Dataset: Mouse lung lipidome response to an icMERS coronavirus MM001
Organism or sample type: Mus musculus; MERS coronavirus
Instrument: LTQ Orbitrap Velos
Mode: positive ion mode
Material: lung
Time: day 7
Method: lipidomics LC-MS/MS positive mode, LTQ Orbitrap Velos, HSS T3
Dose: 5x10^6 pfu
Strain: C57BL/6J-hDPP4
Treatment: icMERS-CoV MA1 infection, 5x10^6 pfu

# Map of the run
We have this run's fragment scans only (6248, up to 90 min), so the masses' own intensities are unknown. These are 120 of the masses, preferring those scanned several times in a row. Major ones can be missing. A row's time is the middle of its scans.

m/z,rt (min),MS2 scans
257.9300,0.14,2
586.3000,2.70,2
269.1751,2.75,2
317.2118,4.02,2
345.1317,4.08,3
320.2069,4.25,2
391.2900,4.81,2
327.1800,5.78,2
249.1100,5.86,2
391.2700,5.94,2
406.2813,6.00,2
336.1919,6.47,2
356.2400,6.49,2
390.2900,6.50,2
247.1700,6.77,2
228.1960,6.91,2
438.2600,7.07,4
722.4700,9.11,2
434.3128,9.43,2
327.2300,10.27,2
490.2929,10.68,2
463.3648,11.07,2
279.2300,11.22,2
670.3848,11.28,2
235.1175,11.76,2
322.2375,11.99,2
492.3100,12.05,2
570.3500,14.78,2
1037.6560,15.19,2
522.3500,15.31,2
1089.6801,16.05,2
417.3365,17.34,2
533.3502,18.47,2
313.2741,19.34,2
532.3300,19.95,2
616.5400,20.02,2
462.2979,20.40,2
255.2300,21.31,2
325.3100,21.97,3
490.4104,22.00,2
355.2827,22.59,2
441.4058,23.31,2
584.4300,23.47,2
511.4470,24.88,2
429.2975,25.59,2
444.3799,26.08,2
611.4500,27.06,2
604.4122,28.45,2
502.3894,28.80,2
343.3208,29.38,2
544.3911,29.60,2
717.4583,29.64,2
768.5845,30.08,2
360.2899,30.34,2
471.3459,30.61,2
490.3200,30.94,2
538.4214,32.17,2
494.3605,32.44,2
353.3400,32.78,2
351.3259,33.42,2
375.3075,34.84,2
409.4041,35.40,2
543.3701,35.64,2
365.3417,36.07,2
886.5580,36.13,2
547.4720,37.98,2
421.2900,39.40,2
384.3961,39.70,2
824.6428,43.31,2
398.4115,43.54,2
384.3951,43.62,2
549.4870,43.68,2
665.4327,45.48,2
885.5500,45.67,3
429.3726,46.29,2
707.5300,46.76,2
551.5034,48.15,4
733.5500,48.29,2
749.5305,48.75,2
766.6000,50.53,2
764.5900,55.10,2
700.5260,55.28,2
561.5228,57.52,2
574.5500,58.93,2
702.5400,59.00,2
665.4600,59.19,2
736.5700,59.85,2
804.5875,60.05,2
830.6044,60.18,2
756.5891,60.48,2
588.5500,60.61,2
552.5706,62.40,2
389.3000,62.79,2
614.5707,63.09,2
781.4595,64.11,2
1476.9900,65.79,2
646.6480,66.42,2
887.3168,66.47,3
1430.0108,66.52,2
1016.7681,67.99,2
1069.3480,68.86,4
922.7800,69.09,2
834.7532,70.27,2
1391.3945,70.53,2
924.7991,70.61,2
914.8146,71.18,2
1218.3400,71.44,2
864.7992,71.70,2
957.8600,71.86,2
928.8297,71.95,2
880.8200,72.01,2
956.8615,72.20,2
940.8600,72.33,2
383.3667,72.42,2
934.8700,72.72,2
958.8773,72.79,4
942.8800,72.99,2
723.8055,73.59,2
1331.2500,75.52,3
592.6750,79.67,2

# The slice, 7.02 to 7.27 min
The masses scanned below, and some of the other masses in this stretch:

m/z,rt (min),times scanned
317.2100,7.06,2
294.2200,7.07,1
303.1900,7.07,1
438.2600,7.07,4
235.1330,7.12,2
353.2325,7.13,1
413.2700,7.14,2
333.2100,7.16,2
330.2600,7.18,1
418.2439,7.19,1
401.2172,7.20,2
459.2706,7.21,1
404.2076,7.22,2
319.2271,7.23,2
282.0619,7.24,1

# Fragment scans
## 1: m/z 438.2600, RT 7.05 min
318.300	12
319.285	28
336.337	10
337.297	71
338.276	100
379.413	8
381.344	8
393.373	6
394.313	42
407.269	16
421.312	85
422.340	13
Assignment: Ion formula probably C22H36N3O6+. This scan alone may not settle the call. Much of the strong signal is not assigned to this ion.

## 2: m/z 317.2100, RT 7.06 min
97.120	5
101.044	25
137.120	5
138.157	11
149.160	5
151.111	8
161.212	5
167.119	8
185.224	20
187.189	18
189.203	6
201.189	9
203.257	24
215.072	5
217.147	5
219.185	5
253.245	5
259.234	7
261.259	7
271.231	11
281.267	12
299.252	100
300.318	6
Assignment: The ion is C20H29O3+. This scan alone may not settle the call. Much of the strong signal is not assigned to this ion.

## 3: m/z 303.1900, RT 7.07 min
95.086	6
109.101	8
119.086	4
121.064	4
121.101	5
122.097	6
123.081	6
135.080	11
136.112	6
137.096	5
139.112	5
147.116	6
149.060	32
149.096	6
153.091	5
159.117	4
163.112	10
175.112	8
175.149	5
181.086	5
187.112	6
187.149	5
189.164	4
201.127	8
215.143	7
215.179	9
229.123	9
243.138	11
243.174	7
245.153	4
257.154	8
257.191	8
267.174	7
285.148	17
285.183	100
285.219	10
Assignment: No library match. No formula scored well. Low-mass fragments fit 136.112 C9H14N+, 122.097 C8H12N+, 109.101 C8H13+, 95.086 C7H11+.

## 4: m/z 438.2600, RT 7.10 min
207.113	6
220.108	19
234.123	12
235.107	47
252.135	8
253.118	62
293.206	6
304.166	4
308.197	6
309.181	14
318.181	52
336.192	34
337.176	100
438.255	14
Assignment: Likely formula C22H35N3O6 ([M+H]+, ion C22H36N3O6+). Confidence 0.82. Likely class: Carboxylic acids and derivatives.
Peak formulas, by exact mass: 207.113: C11H15N2O2+; 220.108: C11H14N3O2+; 234.123: C12H16N3O2+; 235.107: C12H15N2O3+; 252.135: C12H18N3O3+ (loss of C10H18O3); 253.118: C12H17N2O4+ (loss of C10H19NO2); 293.206: C13H29N2O5+ (loss of C9H7NO); 304.166: C16H22N3O3+ (loss of C6H14O3); 308.197: C16H26N3O3+ (loss of C6H10O3); 309.181: C16H25N2O4+ (loss of C6H11NO2); 318.181: C17H24N3O3+ (loss of C5H12O3); 336.192: C17H26N3O4+ (loss of C5H10O2); 337.176: C17H25N2O5+ (loss of C5H11NO)

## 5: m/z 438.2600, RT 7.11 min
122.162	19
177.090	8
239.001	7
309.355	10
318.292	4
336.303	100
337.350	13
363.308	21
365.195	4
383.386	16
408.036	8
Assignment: Ion formula probably C22H36N3O6+. This scan alone may not settle the call. Much of the strong signal is not assigned to this ion.

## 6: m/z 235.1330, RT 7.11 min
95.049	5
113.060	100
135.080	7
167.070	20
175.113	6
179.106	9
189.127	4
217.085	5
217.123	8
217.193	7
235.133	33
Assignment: The ion is C14H19O3+. Confidence 0.99.
Peak formulas, by exact mass: 95.049: C6H7O+ (loss of C8H12O2); 113.060: C6H9O2+ (loss of C8H10O); 135.080: C9H11O+ (loss of C5H8O2); 167.070: C9H11O3+ (loss of C5H8); 175.113: C12H15O+ (loss of C2H4O2); 179.106: C11H15O2+ (loss of C3H4O); 189.127: C13H17O+ (loss of CH2O2); 217.123: C14H17O2+ (loss of H2O); 235.133: C14H19O3+ (precursor)

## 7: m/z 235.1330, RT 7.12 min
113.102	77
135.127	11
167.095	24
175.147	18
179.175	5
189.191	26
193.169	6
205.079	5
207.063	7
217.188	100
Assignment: The ion is C14H19O3+. This scan alone may not settle the call. Much of the strong signal is not assigned to this ion.

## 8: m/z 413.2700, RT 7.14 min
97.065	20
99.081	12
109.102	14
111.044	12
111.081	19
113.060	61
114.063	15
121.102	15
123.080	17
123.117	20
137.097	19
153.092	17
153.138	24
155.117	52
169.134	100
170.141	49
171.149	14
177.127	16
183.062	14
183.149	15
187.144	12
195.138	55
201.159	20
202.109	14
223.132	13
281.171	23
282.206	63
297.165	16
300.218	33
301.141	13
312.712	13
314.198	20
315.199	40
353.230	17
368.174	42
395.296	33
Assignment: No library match. No formula scored well. Low-mass fragments fit 153.138 C9H17N2+, 123.117 C9H15+, 121.102 C9H13+, 109.102 C8H13+.

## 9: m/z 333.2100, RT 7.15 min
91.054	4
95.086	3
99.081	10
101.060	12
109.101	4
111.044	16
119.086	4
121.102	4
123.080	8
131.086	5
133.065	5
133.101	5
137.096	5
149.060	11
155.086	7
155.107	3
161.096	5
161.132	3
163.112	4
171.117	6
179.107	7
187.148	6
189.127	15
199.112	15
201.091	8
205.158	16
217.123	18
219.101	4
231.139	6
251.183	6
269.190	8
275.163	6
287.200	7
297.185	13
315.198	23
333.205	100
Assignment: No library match. No formula scored well. Low-mass fragments fit 171.117 C13H15+, 155.086 C12H11+, 133.101 C10H13+, 131.086 C10H11+, 121.102 C9H13+, 119.086 C9H11+, 109.101 C8H13+, 95.086 C7H11+, 91.054 C7H7+. Commonly read as 91.054 (benzyl or tropylium), though other structures fit.

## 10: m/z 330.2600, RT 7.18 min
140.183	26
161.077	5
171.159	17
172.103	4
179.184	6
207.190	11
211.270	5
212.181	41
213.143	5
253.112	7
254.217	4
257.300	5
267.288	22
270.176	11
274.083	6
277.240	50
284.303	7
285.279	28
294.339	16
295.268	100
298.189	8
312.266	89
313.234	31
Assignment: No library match. No formula scored well. Neutral losses: NH3 to 313.234. Low-mass fragments fit 171.159 C8H19N4+.

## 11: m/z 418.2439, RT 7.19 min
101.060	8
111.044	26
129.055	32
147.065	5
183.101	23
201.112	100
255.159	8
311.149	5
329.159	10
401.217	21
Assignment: The ion is C20H36NO8+. Confidence 1.00.
Peak formulas, by exact mass: 101.060: C5H9O2+; 111.044: C6H7O2+; 129.055: C6H9O3+; 147.065: C6H11O4+; 183.101: C10H15O3+; 201.112: C10H17O4+; 255.159: C14H23O4+ (loss of C6H13NO4); 329.159: C16H25O7+ (loss of C4H11NO); 401.217: C20H33O8+ (loss of NH3)

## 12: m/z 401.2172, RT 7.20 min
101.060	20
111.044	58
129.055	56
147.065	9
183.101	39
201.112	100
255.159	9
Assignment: The ion is C20H33O8+. Confidence 1.00. Likely class: Carboxylic acids and derivatives.
Peak formulas, by exact mass: 101.060: C5H9O2+; 111.044: C6H7O2+; 129.055: C6H9O3+; 147.065: C6H11O4+; 183.101: C10H15O3+; 201.112: C10H17O4+; 255.159: C14H23O4+ (loss of C6H10O4)

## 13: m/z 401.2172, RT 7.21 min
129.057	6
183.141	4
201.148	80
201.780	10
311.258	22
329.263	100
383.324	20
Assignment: The ion is C20H33O8+. This scan alone may not settle the call. Much of the strong signal is not assigned to this ion.

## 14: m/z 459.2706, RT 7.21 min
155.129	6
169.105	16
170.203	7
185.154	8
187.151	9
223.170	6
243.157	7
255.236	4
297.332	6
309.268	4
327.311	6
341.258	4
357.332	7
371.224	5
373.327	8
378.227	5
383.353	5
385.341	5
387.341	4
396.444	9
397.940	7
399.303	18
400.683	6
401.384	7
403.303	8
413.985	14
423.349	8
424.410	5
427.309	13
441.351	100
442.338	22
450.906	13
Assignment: Ion formula probably C22H39N2O8+. This ion alone may not settle the call. Much of the strong signal is not assigned to this ion.

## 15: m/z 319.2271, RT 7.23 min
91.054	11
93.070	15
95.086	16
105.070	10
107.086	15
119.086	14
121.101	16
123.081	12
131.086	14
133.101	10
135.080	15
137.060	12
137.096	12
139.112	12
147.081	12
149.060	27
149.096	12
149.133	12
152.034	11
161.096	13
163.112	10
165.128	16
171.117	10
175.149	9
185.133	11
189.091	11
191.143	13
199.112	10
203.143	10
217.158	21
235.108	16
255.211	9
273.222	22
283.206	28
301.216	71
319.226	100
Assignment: The ion is C20H31O3+. Confidence 1.00.
Peak formulas, by exact mass: 91.054: C7H7+; 93.070: C7H9+; 95.086: C7H11+; 105.070: C8H9+; 107.086: C8H11+; 119.086: C9H11+; 121.101: C9H13+ (loss of C11H18O3); 123.081: C8H11O+ (loss of C12H20O2); 131.086: C10H11+ (loss of C10H20O3); 133.101: C10H13+ (loss of C10H18O3); 135.080: C9H11O+ (loss of C11H20O2); 137.060: C8H9O2+ (loss of C12H22O); 137.096: C9H13O+ (loss of C11H18O2); 139.112: C9H15O+ (loss of C11H16O2); 147.081: C10H11O+ (loss of C10H20O2); 149.060: C9H9O2+ (loss of C11H22O); 149.096: C10H13O+ (loss of C10H18O2); 149.133: C11H17+ (loss of C9H14O3); 161.096: C11H13O+ (loss of C9H18O2); 163.112: C11H15O+ (loss of C9H16O2); 165.128: C11H17O+ (loss of C9H14O2); 171.117: C13H15+ (loss of C7H16O3); 175.149: C13H19+ (loss of C7H12O3); 185.133: C14H17+ (loss of C6H14O3); 189.091: C12H13O2+ (loss of C8H18O); 191.143: C13H19O+ (loss of C7H12O2); 203.143: C14H19O+ (loss of C6H12O2); 217.158: C15H21O+ (loss of C5H10O2); 255.211: C19H27+ (loss of CH2O2 + H2O); 273.222: C19H29O+ (loss of CH2O2); 283.206: C20H27O+ (loss of 2 H2O); 301.216: C20H29O2+ (loss of H2O); 319.226: C20H31O3+ (precursor)

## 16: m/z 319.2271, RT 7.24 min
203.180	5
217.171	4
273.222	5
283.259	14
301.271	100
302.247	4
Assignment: Ion formula probably C20H31O3+. Much of the strong signal is not assigned to this ion.

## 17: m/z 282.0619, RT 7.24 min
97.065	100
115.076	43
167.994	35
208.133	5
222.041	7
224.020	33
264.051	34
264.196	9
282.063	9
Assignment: Likely formula C13H15NO2S2 ([M+H]+, ion C13H16NO2S2+). Confidence 0.91. Likely class: Benzothiazoles.
Peak formulas, by exact mass: 97.065: C6H9O+ (loss of C7H7NOS2); 115.076: C6H11O2+ (loss of C7H5NS2); 167.994: C7H6NS2+ (loss of C6H10O2); 222.041: C11H12NS2+ (loss of C2H4O2); 224.020: C10H10NOS2+ (loss of C3H6O); 264.051: C13H14NOS2+ (loss of H2O); 282.063: C13H16NO2S2+ (precursor)
Candidates for C13H15NO2S2 [M+H]+, with the chance of each: 0.07 CC(=O)CC(O)CCSc1nc2ccccc2s1 (in silico); 0.05 CC(=O)CC(C)(O)CSc1nc2ccccc2s1 (in silico); 0.88 other

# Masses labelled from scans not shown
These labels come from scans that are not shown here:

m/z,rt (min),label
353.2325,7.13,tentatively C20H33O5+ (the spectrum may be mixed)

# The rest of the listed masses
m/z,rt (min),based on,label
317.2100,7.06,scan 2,probably C20H29O3+ (the spectrum may be mixed)
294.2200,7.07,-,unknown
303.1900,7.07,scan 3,unknown
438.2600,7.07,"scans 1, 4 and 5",probably C22H35N3O6 [M+H]+
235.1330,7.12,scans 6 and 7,C14H19O3+
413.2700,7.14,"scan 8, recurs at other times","unknown (perhaps background, or a peak's tail)"
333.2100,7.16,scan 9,unknown
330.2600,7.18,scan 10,unknown
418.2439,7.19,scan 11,C20H36NO8+
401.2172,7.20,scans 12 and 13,C20H33O8+
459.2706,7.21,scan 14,tentatively C22H39N2O8+ (the spectrum may be mixed)
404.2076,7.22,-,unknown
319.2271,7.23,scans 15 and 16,C20H31O3+
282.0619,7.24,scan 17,probably C13H15NO2S2 [M+H]+